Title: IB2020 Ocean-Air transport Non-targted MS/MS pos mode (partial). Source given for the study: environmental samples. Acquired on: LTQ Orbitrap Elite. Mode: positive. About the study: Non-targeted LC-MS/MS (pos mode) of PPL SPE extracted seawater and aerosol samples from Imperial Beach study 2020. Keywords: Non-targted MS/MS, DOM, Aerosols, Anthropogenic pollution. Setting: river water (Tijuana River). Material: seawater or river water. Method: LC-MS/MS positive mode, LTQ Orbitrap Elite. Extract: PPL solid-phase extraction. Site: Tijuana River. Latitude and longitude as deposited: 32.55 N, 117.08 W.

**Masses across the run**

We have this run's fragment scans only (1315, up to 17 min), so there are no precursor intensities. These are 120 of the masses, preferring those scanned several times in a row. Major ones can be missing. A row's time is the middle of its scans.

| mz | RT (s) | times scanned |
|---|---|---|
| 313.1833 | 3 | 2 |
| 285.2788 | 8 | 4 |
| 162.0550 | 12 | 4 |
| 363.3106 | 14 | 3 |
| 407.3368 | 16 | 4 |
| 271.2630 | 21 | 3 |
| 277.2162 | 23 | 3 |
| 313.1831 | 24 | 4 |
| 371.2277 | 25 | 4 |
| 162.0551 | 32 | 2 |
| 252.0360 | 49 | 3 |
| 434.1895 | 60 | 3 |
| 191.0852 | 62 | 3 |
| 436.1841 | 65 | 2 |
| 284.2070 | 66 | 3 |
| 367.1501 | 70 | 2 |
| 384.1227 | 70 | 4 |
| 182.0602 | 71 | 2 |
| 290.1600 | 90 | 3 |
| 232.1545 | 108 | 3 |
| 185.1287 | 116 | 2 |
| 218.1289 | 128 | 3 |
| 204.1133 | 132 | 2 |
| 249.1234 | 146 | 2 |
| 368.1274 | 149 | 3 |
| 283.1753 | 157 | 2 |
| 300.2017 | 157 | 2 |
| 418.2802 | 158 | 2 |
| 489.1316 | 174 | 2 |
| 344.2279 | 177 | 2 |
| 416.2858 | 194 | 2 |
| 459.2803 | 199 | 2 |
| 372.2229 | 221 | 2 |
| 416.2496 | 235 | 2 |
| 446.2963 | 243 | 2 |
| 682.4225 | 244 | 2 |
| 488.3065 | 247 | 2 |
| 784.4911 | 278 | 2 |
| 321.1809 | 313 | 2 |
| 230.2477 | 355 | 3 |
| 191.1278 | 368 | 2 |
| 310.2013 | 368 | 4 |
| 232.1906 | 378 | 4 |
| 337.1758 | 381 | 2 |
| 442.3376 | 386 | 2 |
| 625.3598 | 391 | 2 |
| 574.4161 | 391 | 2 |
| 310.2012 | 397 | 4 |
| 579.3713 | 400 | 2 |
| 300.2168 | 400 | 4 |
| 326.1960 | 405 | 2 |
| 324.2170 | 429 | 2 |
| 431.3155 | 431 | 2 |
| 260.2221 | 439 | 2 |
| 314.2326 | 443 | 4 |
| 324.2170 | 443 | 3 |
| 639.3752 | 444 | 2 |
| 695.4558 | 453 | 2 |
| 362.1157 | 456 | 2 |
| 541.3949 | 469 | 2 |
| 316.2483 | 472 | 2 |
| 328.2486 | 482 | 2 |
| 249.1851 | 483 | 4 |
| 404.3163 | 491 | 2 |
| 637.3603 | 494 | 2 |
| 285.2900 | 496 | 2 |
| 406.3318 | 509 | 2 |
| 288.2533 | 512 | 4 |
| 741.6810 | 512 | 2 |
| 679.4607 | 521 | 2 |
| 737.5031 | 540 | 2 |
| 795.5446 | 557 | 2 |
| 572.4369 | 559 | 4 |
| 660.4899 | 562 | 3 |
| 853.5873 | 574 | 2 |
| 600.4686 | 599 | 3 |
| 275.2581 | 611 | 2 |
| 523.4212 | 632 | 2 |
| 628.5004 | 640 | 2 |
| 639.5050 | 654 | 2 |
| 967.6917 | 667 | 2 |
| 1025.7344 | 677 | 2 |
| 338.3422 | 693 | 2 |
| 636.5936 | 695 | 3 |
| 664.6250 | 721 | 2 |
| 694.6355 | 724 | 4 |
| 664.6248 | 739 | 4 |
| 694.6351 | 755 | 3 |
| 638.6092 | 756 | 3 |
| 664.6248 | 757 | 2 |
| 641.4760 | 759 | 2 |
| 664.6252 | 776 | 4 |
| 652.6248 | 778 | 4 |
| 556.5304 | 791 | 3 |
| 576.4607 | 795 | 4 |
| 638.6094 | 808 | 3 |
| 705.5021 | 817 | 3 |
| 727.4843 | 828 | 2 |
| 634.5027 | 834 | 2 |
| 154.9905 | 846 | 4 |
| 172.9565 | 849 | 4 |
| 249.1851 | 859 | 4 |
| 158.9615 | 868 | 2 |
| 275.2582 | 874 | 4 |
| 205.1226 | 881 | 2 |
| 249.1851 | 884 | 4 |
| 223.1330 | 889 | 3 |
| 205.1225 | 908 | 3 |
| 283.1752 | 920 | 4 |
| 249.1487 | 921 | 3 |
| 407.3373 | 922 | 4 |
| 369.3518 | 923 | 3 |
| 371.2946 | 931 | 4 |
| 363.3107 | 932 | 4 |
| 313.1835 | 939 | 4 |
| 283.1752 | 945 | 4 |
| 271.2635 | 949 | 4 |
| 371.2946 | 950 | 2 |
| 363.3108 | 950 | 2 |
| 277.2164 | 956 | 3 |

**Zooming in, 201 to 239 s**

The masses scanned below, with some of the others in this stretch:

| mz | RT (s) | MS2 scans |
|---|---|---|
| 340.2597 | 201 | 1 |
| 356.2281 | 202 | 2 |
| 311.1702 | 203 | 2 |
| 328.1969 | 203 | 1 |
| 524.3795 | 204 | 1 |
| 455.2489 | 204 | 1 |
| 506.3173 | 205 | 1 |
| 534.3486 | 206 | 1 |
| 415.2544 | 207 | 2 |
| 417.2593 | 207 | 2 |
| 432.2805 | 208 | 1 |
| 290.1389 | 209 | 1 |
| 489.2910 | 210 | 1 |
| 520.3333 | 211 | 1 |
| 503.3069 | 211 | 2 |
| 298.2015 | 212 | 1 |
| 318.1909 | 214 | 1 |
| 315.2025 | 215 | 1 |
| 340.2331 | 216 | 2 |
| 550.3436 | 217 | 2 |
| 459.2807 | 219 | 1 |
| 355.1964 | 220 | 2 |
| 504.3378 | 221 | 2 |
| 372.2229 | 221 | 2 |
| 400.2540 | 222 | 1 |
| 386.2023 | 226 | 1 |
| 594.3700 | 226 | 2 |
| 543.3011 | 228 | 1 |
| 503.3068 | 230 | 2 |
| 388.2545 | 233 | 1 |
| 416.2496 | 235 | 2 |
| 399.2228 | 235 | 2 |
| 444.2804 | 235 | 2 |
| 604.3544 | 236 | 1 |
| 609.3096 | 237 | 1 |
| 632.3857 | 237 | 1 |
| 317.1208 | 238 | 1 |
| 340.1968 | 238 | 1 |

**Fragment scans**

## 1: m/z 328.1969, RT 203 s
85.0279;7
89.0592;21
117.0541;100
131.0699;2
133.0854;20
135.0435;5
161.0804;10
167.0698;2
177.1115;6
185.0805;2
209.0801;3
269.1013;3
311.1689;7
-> [M+NH4]+ of C13H26O8, probably COC(=O)COCCOCCOCCOCCOCCO.
Ranked candidates for C13H26O8 [M+NH4]+:
- COC(=O)COCCOCCOCCOCCOCCO, p=0.72
- something else, p=0.28
Peak assignments:
- 311.1689 = C13H27O8+
- 177.1115 = C8H17O4+
- 161.0804 = C7H13O4+
- 135.0435 = C8H7O2+
- 133.0854 = C6H13O3+
- 117.0541 = C5H9O3+
- 89.0592 = C4H9O2+
- 85.0279 = C4H5O2+

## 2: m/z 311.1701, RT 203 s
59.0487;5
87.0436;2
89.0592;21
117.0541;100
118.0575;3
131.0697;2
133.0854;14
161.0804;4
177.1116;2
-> Appears at about the same time as scan 1, and together they fit one molecule, C13H26O8, as [M+NH4]+ there and [M+H]+ here. That would make the ion C13H27O8+.
Peak assignments:
- 161.0804 = C7H13O4+
- 133.0854 = C6H13O3+
- 117.0541 = C5H9O3+
- 89.0592 = C4H9O2+
- 59.0487 = C3H7O+

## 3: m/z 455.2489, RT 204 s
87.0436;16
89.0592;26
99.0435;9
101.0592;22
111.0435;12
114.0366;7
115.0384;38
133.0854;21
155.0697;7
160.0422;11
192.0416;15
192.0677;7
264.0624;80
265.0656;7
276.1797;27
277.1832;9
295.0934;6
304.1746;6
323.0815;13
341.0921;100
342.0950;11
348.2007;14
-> Ion C20H39O11+, likely [M+H]+ of C20H38O11; structure open.

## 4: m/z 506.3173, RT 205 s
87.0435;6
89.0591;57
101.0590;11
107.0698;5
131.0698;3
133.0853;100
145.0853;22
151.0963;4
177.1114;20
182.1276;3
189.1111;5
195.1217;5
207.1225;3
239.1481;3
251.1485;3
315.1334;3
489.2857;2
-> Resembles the [M+NH4]+ spectrum of undecaethylene glycol (OCCOCCOCCOCCOCCOCCOCCOCCOCCOCCOCCO, m/z 520.3328); the precursor differs by -CH2. Likely C21H44O12, observed as [M+NH4]+. The formula is firmer than the structure.
Peak assignments:
- 207.1225 = C9H19O5+
- 177.1114 = C8H17O4+
- 133.0853 = C6H13O3+
- 131.0698 = C6H11O3+
- 89.0591 = C4H9O2+
- 87.0435 = C4H7O2+

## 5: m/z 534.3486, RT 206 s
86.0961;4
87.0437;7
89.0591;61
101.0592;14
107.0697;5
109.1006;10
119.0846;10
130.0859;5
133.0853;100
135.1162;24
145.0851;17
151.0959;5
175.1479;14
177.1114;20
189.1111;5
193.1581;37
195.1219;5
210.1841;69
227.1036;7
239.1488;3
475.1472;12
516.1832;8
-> The ion is C23H52NO12+. This scan alone may not settle the call.
Peak assignments:
- 210.1841 = C13H24NO+
- 195.1219 = C8H19O5+
- 193.1581 = C13H21O+
- 189.1111 = C9H17O4+
- 177.1114 = C8H17O4+
- 175.1479 = C13H19+
- 151.0959 = C6H15O4+
- 145.0851 = C7H13O3+
- 135.1162 = C10H15+
- 133.0853 = C6H13O3+
- 119.0846 = C9H11+
- 109.1006 = C8H13+
- 107.0697 = C4H11O3+
- 101.0592 = C5H9O2+
- 89.0591 = C4H9O2+
- 87.0437 = C4H7O2+

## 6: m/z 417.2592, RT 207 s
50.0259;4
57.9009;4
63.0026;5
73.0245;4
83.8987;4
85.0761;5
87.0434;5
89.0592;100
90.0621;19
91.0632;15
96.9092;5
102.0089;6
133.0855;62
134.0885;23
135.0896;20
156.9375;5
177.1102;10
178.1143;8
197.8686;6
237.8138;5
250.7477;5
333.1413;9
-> Fragments with one fitting formula: 133.0855 C6H13O3+, 89.0592 C4H9O2+, 87.0434 C4H7O2+. Commonly read as 133.0855 (polyethylene glycol unit), 89.0592 (polyethylene glycol unit), though other structures fit. Formula: undetermined. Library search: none.

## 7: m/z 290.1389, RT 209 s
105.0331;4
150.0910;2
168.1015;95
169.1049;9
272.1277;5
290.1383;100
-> C16H19NO4, seen as [M+H]+. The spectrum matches Benzoylecgonine, CN1C2CCC1C(C(=O)O)C(OC(=O)c1ccccc1)C2 (MSI level 2). Stereochemistry is not determined.
Peak assignments:
- 290.1383 = C16H20NO4+ precursor
- 272.1277 = C16H18NO3+
- 168.1015 = C9H14NO2+
- 150.0910 = C9H12NO+
- 105.0331 = C7H5O+ benzoyl

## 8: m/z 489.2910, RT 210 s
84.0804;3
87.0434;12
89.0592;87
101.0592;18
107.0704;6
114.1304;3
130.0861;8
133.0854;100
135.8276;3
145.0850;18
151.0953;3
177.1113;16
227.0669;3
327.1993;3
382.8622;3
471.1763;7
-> Elutes with scan 4, and together they fit one molecule, C21H44O12, as [M+NH4]+ there and [M+H]+ here. The ion is then C21H45O12+.
Ranked candidates for C21H44O12 [M+H]+:
- OCCOCCOCCOCCOCCOCCOCC(O)COCCOCCOCCO (in silico), p=0.06
- OCCOCCOCCOCCOCCOCC(O)COCCOCCOCCOCCO (in silico), p=0.04
- something else, p=0.90
Peak assignments:
- 177.1113 = C8H17O4+
- 145.0850 = C7H13O3+
- 133.0854 = C6H13O3+
- 107.0704 = C4H11O3+
- 101.0592 = C5H9O2+
- 89.0592 = C4H9O2+
- 87.0434 = C4H7O2+

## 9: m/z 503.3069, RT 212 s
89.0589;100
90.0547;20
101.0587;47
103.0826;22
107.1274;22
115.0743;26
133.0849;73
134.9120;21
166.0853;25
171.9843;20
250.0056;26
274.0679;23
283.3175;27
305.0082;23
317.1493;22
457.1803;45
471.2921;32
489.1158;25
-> [M+H]+ of C22H46O12, probably undecaethylene glycol, OCCOCCOCCOCCOCCOCCOCCOCCOCCOCCOCCO.

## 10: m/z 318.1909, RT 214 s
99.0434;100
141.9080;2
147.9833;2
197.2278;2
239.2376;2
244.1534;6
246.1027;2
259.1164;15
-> Tentative composition C15H28NO6+.
Peak assignments:
- 259.1164 = C12H19O6+
- 244.1534 = C12H22NO4+
- 99.0434 = C5H7O2+

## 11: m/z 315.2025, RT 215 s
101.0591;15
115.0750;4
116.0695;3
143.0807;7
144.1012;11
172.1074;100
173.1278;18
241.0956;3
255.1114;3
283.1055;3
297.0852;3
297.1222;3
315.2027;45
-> Fragments with one fitting formula: 173.1278 C8H17N2O2+, 172.1074 C7H14N3O2+, 144.1012 C7H14NO2+, 143.0807 C6H11N2O2+, 101.0591 C5H9O2+. Formula candidates: C14H27N4O4+ 0.27. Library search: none.

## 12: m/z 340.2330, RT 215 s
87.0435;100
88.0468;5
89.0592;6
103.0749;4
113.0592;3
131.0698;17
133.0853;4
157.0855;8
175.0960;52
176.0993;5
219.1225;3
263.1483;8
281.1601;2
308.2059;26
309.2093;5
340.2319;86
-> Tentative composition C15H34NO7+. This scan alone may not settle the call.
Peak assignments:
- 340.2319 = C15H34NO7+ precursor
- 308.2059 = C14H30NO6+
- 263.1483 = C12H23O6+
- 175.0960 = C8H15O4+
- 157.0855 = C8H13O3+
- 131.0698 = C6H11O3+
- 89.0592 = C4H9O2+
- 87.0435 = C4H7O2+

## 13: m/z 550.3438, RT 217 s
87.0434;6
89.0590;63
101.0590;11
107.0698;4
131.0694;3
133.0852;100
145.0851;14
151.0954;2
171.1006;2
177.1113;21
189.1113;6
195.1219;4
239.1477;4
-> Tentatively OCCOCCOCCOCC(COCCOCCO)(COCCOCCO)COCCOCCO or a related isomer (C23H48O13, [M+NH4]+).
Peak assignments:
- 189.1113 = C9H17O4+
- 177.1113 = C8H17O4+
- 145.0851 = C7H13O3+
- 133.0852 = C6H13O3+
- 101.0590 = C5H9O2+
- 89.0590 = C4H9O2+
- 87.0434 = C4H7O2+

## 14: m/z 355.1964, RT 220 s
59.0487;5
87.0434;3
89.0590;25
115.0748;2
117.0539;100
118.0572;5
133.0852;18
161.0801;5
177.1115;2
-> Tentatively COC(=O)COCCOCCOCCOCCOCCOCCO (C15H30O9, [M+H]+).
Ranked candidates for C15H30O9 [M+H]+:
- COC(=O)COCCOCCOCCOCCOCCOCCO, p=0.62
- something else, p=0.38
Peak assignments:
- 161.0801 = C7H13O4+
- 133.0852 = C6H13O3+
- 117.0539 = C5H9O3+
- 89.0590 = C4H9O2+
- 59.0487 = C3H7O+

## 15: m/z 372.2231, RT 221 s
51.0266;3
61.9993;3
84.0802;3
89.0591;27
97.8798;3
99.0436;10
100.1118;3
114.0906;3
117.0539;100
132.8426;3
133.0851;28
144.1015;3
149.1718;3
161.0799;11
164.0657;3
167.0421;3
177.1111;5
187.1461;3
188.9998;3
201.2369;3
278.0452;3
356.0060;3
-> Comes out with scan 14, and the two masses fit one molecule, C15H30O9, as [M+H]+ there and [M+NH4]+ here. [M+NH4]+ of C15H30O9, probably COC(=O)COCCOCCOCCOCCOCCOCCO.
Ranked candidates for C15H30O9 [M+NH4]+:
- COC(=O)COCCOCCOCCOCCOCCOCCO, p=0.70
- O=C(O)CCOCCOCCOCCOCCOCCOCCO, p=0.05
- something else, p=0.25
Peak assignments:
- 177.1111 = C8H17O4+
- 161.0799 = C7H13O4+
- 133.0851 = C6H13O3+
- 117.0539 = C5H9O3+
- 99.0436 = C5H7O2+
- 89.0591 = C4H9O2+

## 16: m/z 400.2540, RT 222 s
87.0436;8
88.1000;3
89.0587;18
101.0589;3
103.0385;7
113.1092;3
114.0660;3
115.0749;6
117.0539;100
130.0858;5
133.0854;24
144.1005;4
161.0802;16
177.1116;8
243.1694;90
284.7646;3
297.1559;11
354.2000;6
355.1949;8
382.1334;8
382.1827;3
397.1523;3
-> Ion C17H38NO9+, likely [M+NH4]+ of C17H34O9; structure open. This scan alone may not settle the call.
Ranked candidates for C17H34O9 [M+NH4]+:
- CCOCCOCCOCCOCCOCCOCCOCC(=O)OC, p=0.18
- CCOC(=O)CCOCCOCCOCCOCCOCCOCCO, p=0.13
- something else, p=0.69
Peak assignments:
- 355.1949 = C15H31O9+
- 177.1116 = C8H17O4+
- 161.0802 = C7H13O4+
- 133.0854 = C6H13O3+
- 117.0539 = C5H9O3+
- 115.0749 = C6H11O2+
- 103.0385 = C4H7O3+
- 89.0587 = C4H9O2+
- 87.0436 = C4H7O2+

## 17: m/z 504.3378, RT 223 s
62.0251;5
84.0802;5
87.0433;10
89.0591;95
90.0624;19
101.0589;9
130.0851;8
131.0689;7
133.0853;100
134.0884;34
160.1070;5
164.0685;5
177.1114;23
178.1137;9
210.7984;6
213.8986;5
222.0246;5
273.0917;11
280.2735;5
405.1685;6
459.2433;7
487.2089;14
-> Ion C22H50NO11+, likely [M+NH4]+ of C22H46O11; structure open.
Ranked candidates for C22H46O11 [M+NH4]+:
- CCOCCOCCOCCOCCOCCOCCOCCOCCOCCOCCO, p=0.51
- OCCOCCOCCOCCOCCCCOCCOCCOCCOCCOCCO, p=0.09
- something else, p=0.40
Peak assignments:
- 177.1114 = C8H17O4+
- 133.0853 = C6H13O3+
- 131.0689 = C6H11O3+
- 101.0589 = C5H9O2+
- 89.0591 = C4H9O2+
- 87.0433 = C4H7O2+

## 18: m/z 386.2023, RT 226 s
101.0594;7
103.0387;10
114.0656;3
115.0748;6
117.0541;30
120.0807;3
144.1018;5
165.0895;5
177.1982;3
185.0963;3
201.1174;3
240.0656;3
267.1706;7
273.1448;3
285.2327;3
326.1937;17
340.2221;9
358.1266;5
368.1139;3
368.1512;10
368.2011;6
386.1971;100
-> Fragments with one fitting formula: 120.0807 C8H10N+, 117.0541 C5H9O3+, 115.0748 C6H11O2+, 114.0656 C4H8N3O+, 103.0387 C4H7O3+, 101.0594 C5H9O2+. Formula: undetermined. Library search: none.

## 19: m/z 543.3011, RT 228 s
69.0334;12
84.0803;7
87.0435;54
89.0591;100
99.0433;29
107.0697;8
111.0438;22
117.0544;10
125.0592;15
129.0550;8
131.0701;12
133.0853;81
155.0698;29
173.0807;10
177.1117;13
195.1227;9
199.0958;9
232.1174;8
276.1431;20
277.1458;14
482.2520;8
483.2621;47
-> Ion C24H47O13+, likely [M+H]+ of C24H46O13; structure open.
Ranked candidates for C24H46O13 [M+H]+:
- OCCOCCOCCOCCOCCOC1COC2C(OCCOCCOCCOCCO)COC12 (in silico), p=0.09
- O=C(O)CCCCC(=O)OCCOCCOCCOCCOCCOCCOCCOCCOCCO, p=0.04
- something else, p=0.87
Peak assignments:
- 199.0958 = C10H15O4+
- 195.1227 = C8H19O5+
- 177.1117 = C8H17O4+
- 173.0807 = C8H13O4+
- 155.0698 = C8H11O3+
- 133.0853 = C6H13O3+
- 131.0701 = C6H11O3+
- 129.0550 = C6H9O3+
- 125.0592 = C7H9O2+
- 117.0544 = C5H9O3+
- 111.0438 = C6H7O2+
- 107.0697 = C4H11O3+
- 99.0433 = C5H7O2+
- 89.0591 = C4H9O2+
- 87.0435 = C4H7O2+
- 69.0334 = C4H5O+

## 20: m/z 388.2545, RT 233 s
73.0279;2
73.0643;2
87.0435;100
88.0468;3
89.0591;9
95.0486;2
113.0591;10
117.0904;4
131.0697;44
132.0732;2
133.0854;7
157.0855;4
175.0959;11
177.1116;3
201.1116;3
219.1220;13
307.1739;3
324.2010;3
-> Tentatively Octaethylene glycol, OCCOCCOCCOCCOCCOCCOCCOCCO or a related isomer (C16H34O9, [M+NH4]+).
Ranked candidates for C16H34O9 [M+NH4]+:
- Octaethylene glycol, OCCOCCOCCOCCOCCOCCOCCOCCO, p=0.33
- something else, p=0.67
Peak assignments:
- 175.0959 = C8H15O4+
- 133.0854 = C6H13O3+
- 131.0697 = C6H11O3+
- 117.0904 = C6H13O2+
- 113.0591 = C6H9O2+
- 89.0591 = C4H9O2+
- 87.0435 = C4H7O2+

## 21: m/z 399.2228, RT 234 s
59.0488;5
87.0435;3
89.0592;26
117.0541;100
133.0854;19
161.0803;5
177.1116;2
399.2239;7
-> Tentatively COC(=O)COCCOCCOCCOCCOCCOCCOCCO (C17H34O10, [M+H]+).
Ranked candidates for C17H34O10 [M+H]+:
- COC(=O)COCCOCCOCCOCCOCCOCCOCCO, p=0.60
- O=C(O)CCOCCOCCOCCOCCOCCOCCOCCO, p=0.05
- something else, p=0.35
Peak assignments:
- 399.2239 = C17H35O10+ precursor
- 161.0803 = C7H13O4+
- 133.0854 = C6H13O3+
- 117.0541 = C5H9O3+
- 89.0592 = C4H9O2+
- 59.0488 = C3H7O+

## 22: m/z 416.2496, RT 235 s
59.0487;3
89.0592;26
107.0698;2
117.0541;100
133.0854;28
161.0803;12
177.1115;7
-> Elutes with scan 21, and together they fit one molecule, C17H34O10, as [M+H]+ there and [M+NH4]+ here. [M+NH4]+ of C17H34O10, probably COC(=O)COCCOCCOCCOCCOCCOCCOCCO. Class: Carboxylic acids and derivatives.
Ranked candidates for C17H34O10 [M+NH4]+:
- COC(=O)COCCOCCOCCOCCOCCOCCOCCO, p=0.70
- O=C(O)CCOCCOCCOCCOCCOCCOCCOCCO, p=0.04
- something else, p=0.26
Peak assignments:
- 177.1115 = C8H17O4+
- 161.0803 = C7H13O4+
- 133.0854 = C6H13O3+
- 117.0541 = C5H9O3+
- 89.0592 = C4H9O2+

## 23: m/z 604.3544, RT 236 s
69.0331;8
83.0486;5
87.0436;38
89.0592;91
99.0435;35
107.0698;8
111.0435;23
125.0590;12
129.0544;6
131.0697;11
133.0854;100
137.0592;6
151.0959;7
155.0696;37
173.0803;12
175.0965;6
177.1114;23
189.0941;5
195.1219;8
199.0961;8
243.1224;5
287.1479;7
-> Ion C26H54NO14+, likely [M+NH4]+ of C26H50O14; structure open.
Peak assignments:
- 287.1479 = C14H23O6+
- 243.1224 = C12H19O5+
- 199.0961 = C10H15O4+
- 195.1219 = C8H19O5+
- 177.1114 = C8H17O4+
- 175.0965 = C8H15O4+
- 173.0803 = C8H13O4+
- 155.0696 = C8H11O3+
- 151.0959 = C6H15O4+
- 137.0592 = C8H9O2+
- 133.0854 = C6H13O3+
- 131.0697 = C6H11O3+
- 129.0544 = C6H9O3+
- 125.0590 = C7H9O2+
- 111.0435 = C6H7O2+
- 107.0698 = C4H11O3+
- 99.0435 = C5H7O2+
- 89.0592 = C4H9O2+
- 87.0436 = C4H7O2+
- 83.0486 = C5H7O+
- 69.0331 = C4H5O+

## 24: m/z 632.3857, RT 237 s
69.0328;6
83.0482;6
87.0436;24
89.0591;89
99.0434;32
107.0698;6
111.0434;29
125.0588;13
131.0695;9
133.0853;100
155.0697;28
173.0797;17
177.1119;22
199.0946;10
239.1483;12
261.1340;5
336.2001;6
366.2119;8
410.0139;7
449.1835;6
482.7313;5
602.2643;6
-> Tentative composition C28H58NO14+.
Peak assignments:
- 449.1835 = C16H33O14+
- 336.2001 = C15H30NO7+
- 239.1483 = C10H23O6+
- 199.0946 = C10H15O4+
- 177.1119 = C8H17O4+
- 173.0797 = C8H13O4+
- 155.0697 = C8H11O3+
- 133.0853 = C6H13O3+
- 131.0695 = C6H11O3+
- 125.0588 = C7H9O2+
- 111.0434 = C6H7O2+
- 107.0698 = C4H11O3+
- 99.0434 = C5H7O2+
- 89.0591 = C4H9O2+
- 87.0436 = C4H7O2+
- 83.0482 = C5H7O+
- 69.0328 = C4H5O+

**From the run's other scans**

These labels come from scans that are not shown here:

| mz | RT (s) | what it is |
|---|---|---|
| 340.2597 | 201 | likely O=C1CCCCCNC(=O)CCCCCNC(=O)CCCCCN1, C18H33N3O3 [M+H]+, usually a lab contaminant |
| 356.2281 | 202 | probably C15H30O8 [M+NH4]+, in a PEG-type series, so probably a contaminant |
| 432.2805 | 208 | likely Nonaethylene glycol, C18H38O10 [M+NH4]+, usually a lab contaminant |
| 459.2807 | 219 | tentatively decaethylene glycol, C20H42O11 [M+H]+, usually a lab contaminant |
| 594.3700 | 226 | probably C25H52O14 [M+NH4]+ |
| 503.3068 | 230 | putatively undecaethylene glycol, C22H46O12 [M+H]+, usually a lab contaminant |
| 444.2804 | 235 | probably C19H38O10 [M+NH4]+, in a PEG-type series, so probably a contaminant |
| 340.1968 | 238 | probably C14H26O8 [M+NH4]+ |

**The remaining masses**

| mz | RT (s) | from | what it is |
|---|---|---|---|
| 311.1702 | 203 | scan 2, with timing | probably [M+H]+ of the molecule that gives 328.1969 (likely COC(=O)COCCOCCOCCOCCOCCO), usually a lab contaminant |
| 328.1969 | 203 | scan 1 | likely COC(=O)COCCOCCOCCOCCOCCO, C13H26O8 [M+NH4]+, usually a lab contaminant |
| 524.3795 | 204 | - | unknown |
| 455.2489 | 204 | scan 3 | probably C20H38O11 [M+H]+ |
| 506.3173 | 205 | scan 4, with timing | probably [M+NH4]+ of the molecule that gives 489.2910 (C21H44O12) |
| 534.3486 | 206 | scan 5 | probably C23H52NO12+ |
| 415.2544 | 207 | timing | probably [M+H]+ of the molecule that gives 432.2805 (likely Nonaethylene glycol), usually a lab contaminant |
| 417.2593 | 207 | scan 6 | unknown |
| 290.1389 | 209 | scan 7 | putatively Benzoylecgonine, C16H19NO4 [M+H]+ |
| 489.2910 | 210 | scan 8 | probably C21H44O12 [M+H]+ |
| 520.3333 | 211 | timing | probably [M+NH4]+ of the molecule that gives 503.3069 (likely undecaethylene glycol), usually a lab contaminant |
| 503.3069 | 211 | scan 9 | likely undecaethylene glycol, C22H46O12 [M+H]+, usually a lab contaminant |
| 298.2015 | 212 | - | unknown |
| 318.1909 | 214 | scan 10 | tentatively C15H28NO6+ |
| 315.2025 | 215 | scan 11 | unknown |
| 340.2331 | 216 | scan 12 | tentatively C15H34NO7+ |
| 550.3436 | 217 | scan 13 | tentatively OCCOCCOCCOCC(COCCOCCO)(COCCOCCO)COCCOCCO or an isomer, C23H48O13 [M+NH4]+, usually a lab contaminant |
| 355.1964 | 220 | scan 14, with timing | probably [M+H]+ of the molecule that gives 372.2229 (likely COC(=O)COCCOCCOCCOCCOCCOCCO), usually a lab contaminant |
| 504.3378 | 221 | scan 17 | probably C22H46O11 [M+NH4]+ |
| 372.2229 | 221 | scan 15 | likely COC(=O)COCCOCCOCCOCCOCCOCCO, C15H30O9 [M+NH4]+, usually a lab contaminant |
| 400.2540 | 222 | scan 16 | probably C17H34O9 [M+NH4]+, in a PEG-type series, so probably a contaminant |
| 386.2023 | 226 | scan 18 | unknown |
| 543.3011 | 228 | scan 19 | probably C24H46O13 [M+H]+ |
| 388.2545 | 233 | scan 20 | tentatively Octaethylene glycol or an isomer, C16H34O9 [M+NH4]+, usually a lab contaminant |
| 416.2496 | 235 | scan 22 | likely COC(=O)COCCOCCOCCOCCOCCOCCOCCO, C17H34O10 [M+NH4]+, usually a lab contaminant |
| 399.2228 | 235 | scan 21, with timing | probably [M+H]+ of the molecule that gives 416.2496 (likely COC(=O)COCCOCCOCCOCCOCCOCCOCCO), usually a lab contaminant |
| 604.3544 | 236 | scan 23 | probably C26H50O14 [M+NH4]+ |
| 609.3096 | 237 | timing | probably [M+Na]+ of the molecule that gives 604.3544 (C26H50O14) |
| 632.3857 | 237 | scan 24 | tentatively C28H58NO14+ |
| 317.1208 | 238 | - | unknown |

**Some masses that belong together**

- At 203 s, 2 masses probably come from one molecule, likely COC(=O)COCCOCCOCCOCCOCCO (C13H26O8), usually a lab contaminant: 328.1969 [M+NH4]+ and 311.1702 [M+H]+.
- At 208 s, 2 masses probably come from one molecule, likely Nonaethylene glycol (C18H38O10), usually a lab contaminant: 432.2805 [M+NH4]+ and 415.2544 [M+H]+.
- At 210 s, 2 masses probably come from one molecule, C21H44O12: 489.2910 [M+H]+ and 506.3173 [M+NH4]+.
- At 211 s, 2 masses probably come from one molecule, likely undecaethylene glycol (C22H46O12), usually a lab contaminant: 503.3069 [M+H]+ and 520.3333 [M+NH4]+.
- At 221 s, 2 masses probably come from one molecule, likely COC(=O)COCCOCCOCCOCCOCCOCCO (C15H30O9), usually a lab contaminant: 372.2229 [M+NH4]+ and 355.1964 [M+H]+.
- At 235 s, 2 masses probably come from one molecule, likely COC(=O)COCCOCCOCCOCCOCCOCCOCCO (C17H34O10), usually a lab contaminant: 416.2496 [M+NH4]+ and 399.2228 [M+H]+.
- At 236 s, 2 masses probably come from one molecule, C26H50O14: 604.3544 [M+NH4]+ and 609.3096 [M+Na]+.